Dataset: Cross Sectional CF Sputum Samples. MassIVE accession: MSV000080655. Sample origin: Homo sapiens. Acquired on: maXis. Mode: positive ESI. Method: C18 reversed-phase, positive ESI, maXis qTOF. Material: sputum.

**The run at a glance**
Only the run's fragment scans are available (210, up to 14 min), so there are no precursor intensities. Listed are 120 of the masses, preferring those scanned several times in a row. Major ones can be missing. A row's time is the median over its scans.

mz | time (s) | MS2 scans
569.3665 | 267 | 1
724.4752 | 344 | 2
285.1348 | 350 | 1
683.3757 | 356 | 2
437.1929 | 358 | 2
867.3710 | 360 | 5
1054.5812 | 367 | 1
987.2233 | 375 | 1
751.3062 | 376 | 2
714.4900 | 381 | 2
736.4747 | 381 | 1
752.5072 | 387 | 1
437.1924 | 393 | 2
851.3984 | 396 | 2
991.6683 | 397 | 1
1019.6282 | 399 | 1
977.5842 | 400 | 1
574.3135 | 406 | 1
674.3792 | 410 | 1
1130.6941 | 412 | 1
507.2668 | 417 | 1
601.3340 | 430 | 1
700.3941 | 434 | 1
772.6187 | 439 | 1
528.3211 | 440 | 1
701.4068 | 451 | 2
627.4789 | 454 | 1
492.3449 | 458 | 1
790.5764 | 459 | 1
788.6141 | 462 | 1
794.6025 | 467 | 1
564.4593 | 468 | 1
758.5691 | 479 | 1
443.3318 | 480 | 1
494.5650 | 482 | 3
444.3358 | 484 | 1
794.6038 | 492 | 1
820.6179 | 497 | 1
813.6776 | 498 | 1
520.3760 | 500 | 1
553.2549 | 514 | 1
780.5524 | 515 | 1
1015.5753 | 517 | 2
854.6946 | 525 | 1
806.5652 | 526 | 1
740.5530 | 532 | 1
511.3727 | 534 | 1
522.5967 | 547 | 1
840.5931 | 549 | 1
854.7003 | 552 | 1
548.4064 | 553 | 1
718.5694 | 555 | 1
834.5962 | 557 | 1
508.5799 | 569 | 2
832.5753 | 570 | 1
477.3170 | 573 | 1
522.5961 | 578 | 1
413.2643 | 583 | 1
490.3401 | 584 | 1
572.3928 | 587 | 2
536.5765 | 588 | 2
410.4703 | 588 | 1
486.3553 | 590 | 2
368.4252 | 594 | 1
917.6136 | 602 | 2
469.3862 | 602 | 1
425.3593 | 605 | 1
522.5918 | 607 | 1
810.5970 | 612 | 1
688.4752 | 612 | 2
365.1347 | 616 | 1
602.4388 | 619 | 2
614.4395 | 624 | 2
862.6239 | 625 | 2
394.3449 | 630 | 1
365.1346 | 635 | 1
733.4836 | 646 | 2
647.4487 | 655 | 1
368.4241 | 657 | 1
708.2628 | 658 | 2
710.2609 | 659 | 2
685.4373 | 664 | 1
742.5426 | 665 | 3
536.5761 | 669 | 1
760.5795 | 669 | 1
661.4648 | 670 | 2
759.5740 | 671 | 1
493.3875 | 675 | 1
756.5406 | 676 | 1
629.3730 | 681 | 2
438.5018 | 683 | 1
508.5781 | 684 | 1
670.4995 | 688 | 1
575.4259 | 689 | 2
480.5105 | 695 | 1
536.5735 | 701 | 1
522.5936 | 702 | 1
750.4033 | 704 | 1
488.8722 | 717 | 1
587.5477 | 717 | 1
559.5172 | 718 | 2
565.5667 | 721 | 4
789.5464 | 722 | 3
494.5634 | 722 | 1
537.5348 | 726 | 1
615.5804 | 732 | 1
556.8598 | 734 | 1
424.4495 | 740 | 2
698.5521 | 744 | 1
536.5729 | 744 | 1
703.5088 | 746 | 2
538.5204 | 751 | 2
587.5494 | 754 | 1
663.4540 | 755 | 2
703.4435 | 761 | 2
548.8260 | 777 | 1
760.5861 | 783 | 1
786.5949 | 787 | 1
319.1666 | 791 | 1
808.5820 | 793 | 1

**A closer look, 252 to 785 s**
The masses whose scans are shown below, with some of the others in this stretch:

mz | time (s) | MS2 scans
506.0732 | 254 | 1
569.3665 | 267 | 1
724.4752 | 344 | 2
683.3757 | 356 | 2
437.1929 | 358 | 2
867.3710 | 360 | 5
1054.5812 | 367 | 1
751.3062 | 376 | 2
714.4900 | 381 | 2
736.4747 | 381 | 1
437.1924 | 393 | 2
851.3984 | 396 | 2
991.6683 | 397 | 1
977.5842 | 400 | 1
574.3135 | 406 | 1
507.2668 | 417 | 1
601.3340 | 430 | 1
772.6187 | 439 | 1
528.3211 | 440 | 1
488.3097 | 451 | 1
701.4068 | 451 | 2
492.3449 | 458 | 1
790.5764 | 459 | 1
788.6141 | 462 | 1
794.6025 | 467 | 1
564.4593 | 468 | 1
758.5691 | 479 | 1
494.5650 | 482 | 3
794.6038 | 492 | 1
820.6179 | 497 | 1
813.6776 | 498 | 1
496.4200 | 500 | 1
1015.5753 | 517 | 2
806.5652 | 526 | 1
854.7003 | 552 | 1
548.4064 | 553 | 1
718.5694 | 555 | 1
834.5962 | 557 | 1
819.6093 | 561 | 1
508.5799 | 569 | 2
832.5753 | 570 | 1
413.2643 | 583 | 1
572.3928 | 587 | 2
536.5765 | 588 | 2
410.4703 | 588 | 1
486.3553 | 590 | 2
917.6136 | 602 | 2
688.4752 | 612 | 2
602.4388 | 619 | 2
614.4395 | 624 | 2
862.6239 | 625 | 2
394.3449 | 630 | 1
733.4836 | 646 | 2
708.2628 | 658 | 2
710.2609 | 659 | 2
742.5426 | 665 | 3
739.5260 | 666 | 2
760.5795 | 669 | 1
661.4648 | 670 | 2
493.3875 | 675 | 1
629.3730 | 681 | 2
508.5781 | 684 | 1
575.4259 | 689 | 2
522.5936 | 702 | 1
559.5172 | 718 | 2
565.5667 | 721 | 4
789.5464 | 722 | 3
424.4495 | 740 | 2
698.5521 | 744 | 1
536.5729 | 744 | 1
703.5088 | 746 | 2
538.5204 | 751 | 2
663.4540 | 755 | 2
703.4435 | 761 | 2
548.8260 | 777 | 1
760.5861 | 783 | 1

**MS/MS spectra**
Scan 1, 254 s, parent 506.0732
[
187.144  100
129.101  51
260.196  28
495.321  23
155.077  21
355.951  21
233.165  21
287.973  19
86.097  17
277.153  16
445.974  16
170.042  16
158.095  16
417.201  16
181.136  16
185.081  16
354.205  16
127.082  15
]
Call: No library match. Formula: undetermined. Small ions: 86.097 C5H12N+. Commonly read as 86.097 (leucine or isoleucine immonium), though other structures fit.

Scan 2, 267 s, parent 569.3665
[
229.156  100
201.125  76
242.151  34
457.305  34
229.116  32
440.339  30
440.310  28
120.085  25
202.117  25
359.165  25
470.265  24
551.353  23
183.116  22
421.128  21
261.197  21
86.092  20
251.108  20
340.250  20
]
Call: Tentative composition C27H49N6O7+. A better scan would help confirm this.
Peak formulas, by exact mass:
551.353: C27H47N6O6+ (loss of H2O)
359.165: C13H23N6O6+
340.250: C19H34NO4+
261.197: C16H25N2O+
229.156: C11H21N2O3+
229.116: C8H15N5O3+•
201.125: C12H15N3+•
183.116: C14H15+

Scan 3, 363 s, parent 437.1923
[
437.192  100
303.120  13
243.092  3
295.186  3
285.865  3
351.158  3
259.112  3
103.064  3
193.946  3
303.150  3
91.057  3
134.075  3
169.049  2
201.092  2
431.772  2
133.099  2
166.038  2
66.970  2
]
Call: Tentative composition C24H30NaO6+. A better scan would help confirm this.

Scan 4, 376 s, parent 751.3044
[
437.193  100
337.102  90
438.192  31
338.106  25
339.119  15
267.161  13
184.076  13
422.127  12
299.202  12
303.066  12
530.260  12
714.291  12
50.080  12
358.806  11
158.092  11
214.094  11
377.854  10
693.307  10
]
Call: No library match. Formula: undetermined. Small ions: 158.092 C6H12N3O2+.

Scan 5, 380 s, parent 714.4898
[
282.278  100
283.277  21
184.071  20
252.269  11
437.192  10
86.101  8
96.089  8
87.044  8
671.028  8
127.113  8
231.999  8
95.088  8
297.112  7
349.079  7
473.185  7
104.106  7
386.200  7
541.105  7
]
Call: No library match. Formula: undetermined. Small ions: 104.106 C5H14NO+, 87.044 C4H7O2+.

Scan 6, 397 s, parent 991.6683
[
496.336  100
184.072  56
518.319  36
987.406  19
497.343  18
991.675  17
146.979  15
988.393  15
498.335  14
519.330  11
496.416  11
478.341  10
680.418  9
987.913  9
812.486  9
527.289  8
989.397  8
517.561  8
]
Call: Ion formula C48H101N2O14P2+; adduct and structure open. A better scan would help confirm this.
Peak formulas, by exact mass:
991.675: C48H101N2O14P2+ (precursor)
146.979: C3HNO6+•

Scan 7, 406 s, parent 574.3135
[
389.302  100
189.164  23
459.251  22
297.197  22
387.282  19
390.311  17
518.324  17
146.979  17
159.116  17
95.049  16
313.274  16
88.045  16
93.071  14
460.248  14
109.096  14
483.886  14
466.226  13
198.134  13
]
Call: Tentative composition C28H49NO9P+.

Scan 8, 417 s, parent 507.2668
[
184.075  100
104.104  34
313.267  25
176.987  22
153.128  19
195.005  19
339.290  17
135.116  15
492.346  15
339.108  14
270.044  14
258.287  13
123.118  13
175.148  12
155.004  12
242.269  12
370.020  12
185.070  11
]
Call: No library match. Formula: undetermined. Small ions: 135.116 C10H15+, 123.118 C9H15+.

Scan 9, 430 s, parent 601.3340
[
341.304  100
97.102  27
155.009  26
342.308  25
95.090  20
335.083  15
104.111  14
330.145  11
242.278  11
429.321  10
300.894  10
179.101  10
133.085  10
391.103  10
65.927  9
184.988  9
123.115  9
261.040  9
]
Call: Likely the lipid LPI 18:0 (C27H53O12P, [M+H]+).
Peak formulas, by exact mass:
429.321: C24H45O6+
341.304: C21H41O3+
261.040: C13H9O6+
133.085: C6H13O3+
97.102: C7H13+

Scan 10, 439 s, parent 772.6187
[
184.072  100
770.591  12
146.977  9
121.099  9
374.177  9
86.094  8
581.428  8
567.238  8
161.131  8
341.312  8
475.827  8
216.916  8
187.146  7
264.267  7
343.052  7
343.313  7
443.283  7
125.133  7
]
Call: Likely the lipid PC O-36:2 (C44H86NO7P, [M+H]+).
Peak formulas, by exact mass:
264.267: C18H34N+
125.133: C9H17+

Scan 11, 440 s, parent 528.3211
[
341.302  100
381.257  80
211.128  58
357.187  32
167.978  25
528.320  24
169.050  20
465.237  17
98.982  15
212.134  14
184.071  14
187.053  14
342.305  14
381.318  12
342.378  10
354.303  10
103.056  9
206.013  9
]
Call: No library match. Formula: undetermined.

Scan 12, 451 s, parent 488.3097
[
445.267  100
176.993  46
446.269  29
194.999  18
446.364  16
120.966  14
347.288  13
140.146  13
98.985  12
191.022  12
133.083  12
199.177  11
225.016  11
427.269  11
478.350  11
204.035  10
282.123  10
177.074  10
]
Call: A weak lead: LPE O-18:1, C23H48NO6P, [M+Na]+.
Peak formulas, by exact mass:
445.267: C21H43NaO6P+ (loss of C2H5N)
176.993: C3H7NaO5P+

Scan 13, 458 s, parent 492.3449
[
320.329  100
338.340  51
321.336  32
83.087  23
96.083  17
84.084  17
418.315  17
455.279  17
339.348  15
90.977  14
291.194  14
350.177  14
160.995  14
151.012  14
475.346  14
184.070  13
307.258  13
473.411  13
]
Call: Tentative composition C25H51NO6P+.

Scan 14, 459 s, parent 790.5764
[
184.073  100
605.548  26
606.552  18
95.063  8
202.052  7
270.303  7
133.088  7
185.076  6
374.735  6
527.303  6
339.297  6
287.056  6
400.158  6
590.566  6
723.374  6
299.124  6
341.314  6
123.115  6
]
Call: Lipid: PC O-38:7 (C46H80NO7P, [M+H]+). Sum composition; the individual chains are not resolved.
Peak formulas, by exact mass:
605.548: C39H73O4+
299.124: C11H24O7P+

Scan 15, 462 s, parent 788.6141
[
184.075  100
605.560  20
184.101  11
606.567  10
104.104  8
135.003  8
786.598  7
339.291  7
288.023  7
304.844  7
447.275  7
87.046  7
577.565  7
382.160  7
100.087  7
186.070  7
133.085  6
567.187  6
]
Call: Ion C44H87NO8P+, likely [M+H]+ of C44H86NO8P; structure open.
Peak formulas, by exact mass:
605.560: C36H78O4P+
339.291: C21H39O3+

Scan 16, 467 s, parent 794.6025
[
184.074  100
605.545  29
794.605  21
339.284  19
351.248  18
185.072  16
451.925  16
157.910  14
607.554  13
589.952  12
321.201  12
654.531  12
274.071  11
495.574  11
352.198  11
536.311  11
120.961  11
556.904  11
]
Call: Ion formula C46H85NO7P+; adduct and structure open. A better scan would help confirm this.

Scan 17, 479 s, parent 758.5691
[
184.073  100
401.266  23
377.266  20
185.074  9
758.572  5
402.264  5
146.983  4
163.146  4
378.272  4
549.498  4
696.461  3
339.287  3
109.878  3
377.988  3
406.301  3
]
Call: Ion C42H81NO8P+, likely [M+H]+ of C42H80NO8P; structure open.
Peak formulas, by exact mass:
758.572: C42H81NO8P+ (precursor)
377.266: C23H37O4+

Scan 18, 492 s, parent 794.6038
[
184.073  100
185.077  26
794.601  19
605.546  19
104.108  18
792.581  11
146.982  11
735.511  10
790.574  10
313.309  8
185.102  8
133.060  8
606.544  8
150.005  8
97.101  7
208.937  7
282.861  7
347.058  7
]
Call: Likely the lipid PC O-38:5 (C46H84NO7P, [M+H]+).
Peak formulas, by exact mass:
794.601: C46H85NO7P+ (precursor)
606.544: C38H72NO4+
313.309: C20H41O2+
104.108: C5H14NO+
97.101: C7H13+

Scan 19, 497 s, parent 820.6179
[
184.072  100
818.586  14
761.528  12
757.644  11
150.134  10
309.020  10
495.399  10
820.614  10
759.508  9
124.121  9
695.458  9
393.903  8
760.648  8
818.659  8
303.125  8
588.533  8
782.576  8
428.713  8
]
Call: ether phosphatidylcholine; PC O-40:6; C48H86NO7P; [M+H]+. Sum composition; the individual chains are not resolved.
Peak formulas, by exact mass:
820.614: C48H87NO7P+ (precursor)
588.533: C38H70NO3+

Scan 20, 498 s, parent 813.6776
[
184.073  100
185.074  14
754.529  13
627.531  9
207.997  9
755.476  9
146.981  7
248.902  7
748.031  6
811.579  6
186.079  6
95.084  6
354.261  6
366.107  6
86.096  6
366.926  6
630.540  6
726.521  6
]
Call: A weak lead: SM 42:2;O2, C47H93N2O6P, [M+H]+. A better scan would help confirm this.
Peak formulas, by exact mass:
86.096: C5H12N+

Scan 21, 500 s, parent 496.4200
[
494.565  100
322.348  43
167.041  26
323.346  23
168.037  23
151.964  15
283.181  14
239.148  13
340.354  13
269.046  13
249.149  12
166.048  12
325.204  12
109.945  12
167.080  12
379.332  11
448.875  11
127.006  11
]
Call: Tentative composition C26H58NO7+. Much of the strong signal is not assigned to this ion.

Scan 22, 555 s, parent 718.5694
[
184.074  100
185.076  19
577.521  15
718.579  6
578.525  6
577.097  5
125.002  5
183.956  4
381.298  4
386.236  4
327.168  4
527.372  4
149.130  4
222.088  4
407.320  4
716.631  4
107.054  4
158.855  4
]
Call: ether phosphatidylcholine; PC O-32:1; C40H80NO7P; [M+H]+.
Peak formulas, by exact mass:
718.579: C40H81NO7P+ (precursor)
577.521: C37H69O4+
381.298: C23H41O4+

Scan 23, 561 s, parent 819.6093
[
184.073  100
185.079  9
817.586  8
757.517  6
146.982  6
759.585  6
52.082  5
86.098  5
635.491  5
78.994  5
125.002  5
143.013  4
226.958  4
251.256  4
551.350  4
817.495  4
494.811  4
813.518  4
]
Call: A weak lead: PC O-40:7, C48H84NO7P, [M+H]+. What was isolated is the M+1 isotope of that ion.

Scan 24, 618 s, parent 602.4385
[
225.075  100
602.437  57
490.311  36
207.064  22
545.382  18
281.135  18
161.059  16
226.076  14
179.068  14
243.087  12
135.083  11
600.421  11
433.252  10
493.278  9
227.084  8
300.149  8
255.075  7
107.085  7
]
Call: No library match. Formula: undetermined.

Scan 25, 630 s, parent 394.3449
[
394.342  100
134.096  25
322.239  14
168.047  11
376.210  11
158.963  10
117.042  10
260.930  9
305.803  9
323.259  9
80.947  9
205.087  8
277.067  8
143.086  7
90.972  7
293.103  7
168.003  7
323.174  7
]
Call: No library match. Formula: undetermined. Small ions: 143.086 C11H11+, 134.096 C9H12N+.

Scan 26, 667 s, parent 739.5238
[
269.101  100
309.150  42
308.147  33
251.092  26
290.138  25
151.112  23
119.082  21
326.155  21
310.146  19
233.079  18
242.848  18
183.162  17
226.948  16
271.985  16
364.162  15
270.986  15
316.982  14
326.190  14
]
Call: Tentative composition C42H76O8P+. Another ion of the same compound would help confirm this.

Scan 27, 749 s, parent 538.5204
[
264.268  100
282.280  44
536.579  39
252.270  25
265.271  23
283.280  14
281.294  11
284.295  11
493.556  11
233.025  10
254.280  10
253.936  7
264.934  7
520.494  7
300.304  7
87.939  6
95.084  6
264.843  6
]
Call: Lipid: Cer 18:1;O2/16:0 (C34H67NO3, [M+H]+). Double-bond positions are not determined.
Peak formulas, by exact mass:
284.295: C18H38NO+
282.280: C18H36NO+
264.268: C18H34N+
252.270: C17H34N+

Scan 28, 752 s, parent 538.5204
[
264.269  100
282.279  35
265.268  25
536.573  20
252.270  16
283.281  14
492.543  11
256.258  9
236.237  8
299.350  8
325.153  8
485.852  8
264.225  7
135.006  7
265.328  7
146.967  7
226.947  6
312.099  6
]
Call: Level 3: Cer 18:1;O2/16:0 | C34H67NO3 | [M+H]+. Double-bond positions are not determined.
Peak formulas, by exact mass:
282.279: C18H36NO+
264.269: C18H34N+
252.270: C17H34N+
236.237: C16H30N+

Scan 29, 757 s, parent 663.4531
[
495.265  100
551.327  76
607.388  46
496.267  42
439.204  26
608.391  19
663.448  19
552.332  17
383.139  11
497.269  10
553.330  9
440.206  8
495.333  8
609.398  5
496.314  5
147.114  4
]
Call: Tris(2,4-di-tert-butylphenyl)phosphate, C42H63O4P, [M+H]+, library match (level 2). SMILES CC(C)(C)c1ccc(OP(=O)(Oc2ccc(C(C)(C)C)cc2C(C)(C)C)Oc2ccc(C(C)(C)C)cc2C(C)(C)C)c(C(C)(C)C)c1 No standard was run, so an isomer is possible.
Peak formulas, by exact mass:
663.448: C42H64O4P+ (precursor)
607.388: C38H56O4P+ (loss of C4H8)
551.327: C34H48O4P+
495.265: C30H40O4P+
439.204: C26H32O4P+
383.139: C22H24O4P+

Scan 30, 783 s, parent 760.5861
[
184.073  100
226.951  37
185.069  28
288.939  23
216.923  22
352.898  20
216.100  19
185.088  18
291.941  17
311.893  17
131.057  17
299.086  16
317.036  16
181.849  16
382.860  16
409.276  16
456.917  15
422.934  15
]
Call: Level 3: PC 34:1 | C42H82NO8P | [M+H]+.
Peak formulas, by exact mass:
185.069: C8H11NO4+•

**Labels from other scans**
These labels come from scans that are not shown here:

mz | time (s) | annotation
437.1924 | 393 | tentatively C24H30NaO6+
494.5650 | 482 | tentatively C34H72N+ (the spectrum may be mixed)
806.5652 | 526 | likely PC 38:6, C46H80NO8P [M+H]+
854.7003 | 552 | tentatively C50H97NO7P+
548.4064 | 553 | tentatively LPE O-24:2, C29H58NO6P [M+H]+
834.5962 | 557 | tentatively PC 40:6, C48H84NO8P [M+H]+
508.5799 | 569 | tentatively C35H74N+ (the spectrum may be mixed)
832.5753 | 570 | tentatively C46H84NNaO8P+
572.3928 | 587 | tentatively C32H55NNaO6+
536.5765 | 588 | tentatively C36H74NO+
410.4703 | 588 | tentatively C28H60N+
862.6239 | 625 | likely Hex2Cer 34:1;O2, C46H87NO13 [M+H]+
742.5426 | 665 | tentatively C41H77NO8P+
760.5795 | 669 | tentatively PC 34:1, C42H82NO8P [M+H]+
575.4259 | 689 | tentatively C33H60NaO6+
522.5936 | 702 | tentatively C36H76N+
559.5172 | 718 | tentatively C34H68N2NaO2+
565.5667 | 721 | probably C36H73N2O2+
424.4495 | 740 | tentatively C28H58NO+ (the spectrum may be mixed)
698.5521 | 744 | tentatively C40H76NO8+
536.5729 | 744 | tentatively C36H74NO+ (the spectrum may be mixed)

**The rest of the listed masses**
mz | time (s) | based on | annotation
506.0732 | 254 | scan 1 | unassigned
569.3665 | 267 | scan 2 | tentatively C27H49N6O7+
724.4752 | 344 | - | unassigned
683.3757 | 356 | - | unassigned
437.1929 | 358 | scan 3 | tentatively C24H30NaO6+
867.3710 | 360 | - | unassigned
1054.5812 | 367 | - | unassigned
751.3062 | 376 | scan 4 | unassigned
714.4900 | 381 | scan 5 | unassigned
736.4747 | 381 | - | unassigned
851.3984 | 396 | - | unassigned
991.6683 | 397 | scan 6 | probably C48H101N2O14P2+
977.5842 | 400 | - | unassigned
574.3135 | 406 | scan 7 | tentatively C28H49NO9P+
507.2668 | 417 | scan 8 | unassigned
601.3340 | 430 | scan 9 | likely LPI 18:0, C27H53O12P [M+H]+
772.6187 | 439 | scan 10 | likely PC O-36:2, C44H86NO7P [M+H]+
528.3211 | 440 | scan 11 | unassigned
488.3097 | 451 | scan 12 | tentatively LPE O-18:1, C23H48NO6P [M+Na]+
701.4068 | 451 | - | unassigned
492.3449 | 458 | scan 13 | tentatively C25H51NO6P+
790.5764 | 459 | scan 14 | PC O-38:7, C46H80NO7P [M+H]+
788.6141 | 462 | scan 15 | probably C44H86NO8P [M+H]+
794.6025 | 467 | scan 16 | probably C46H85NO7P+
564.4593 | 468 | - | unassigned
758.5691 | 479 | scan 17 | probably C42H80NO8P [M+H]+
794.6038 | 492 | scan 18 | likely PC O-38:5, C46H84NO7P [M+H]+
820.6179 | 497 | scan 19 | PC O-40:6, C48H86NO7P [M+H]+
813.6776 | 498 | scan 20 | tentatively SM 42:2;O2, C47H93N2O6P [M+H]+
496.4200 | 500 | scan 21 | tentatively C26H58NO7+ (the spectrum may be mixed)
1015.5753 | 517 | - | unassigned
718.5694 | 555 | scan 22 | PC O-32:1, C40H80NO7P [M+H]+
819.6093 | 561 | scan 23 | perhaps an isotope peak of C48H85NO7P+
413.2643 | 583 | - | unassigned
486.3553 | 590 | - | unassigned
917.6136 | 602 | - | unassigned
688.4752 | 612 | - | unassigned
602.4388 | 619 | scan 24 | unassigned
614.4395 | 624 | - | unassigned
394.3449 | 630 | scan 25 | unassigned
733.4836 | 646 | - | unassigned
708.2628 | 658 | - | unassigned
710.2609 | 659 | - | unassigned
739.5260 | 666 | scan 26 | tentatively C42H76O8P+
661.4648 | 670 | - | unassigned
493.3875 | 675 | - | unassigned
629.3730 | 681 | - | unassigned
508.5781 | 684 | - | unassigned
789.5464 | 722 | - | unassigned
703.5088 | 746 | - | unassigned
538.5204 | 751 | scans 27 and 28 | Cer 18:1;O2/16:0, C34H67NO3 [M+H]+
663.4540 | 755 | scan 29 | putatively Tris(2,4-di-tert-butylphenyl)phosphate, C42H63O4P [M+H]+, usually a lab contaminant
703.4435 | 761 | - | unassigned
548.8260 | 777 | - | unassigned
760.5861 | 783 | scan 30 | PC 34:1, C42H82NO8P [M+H]+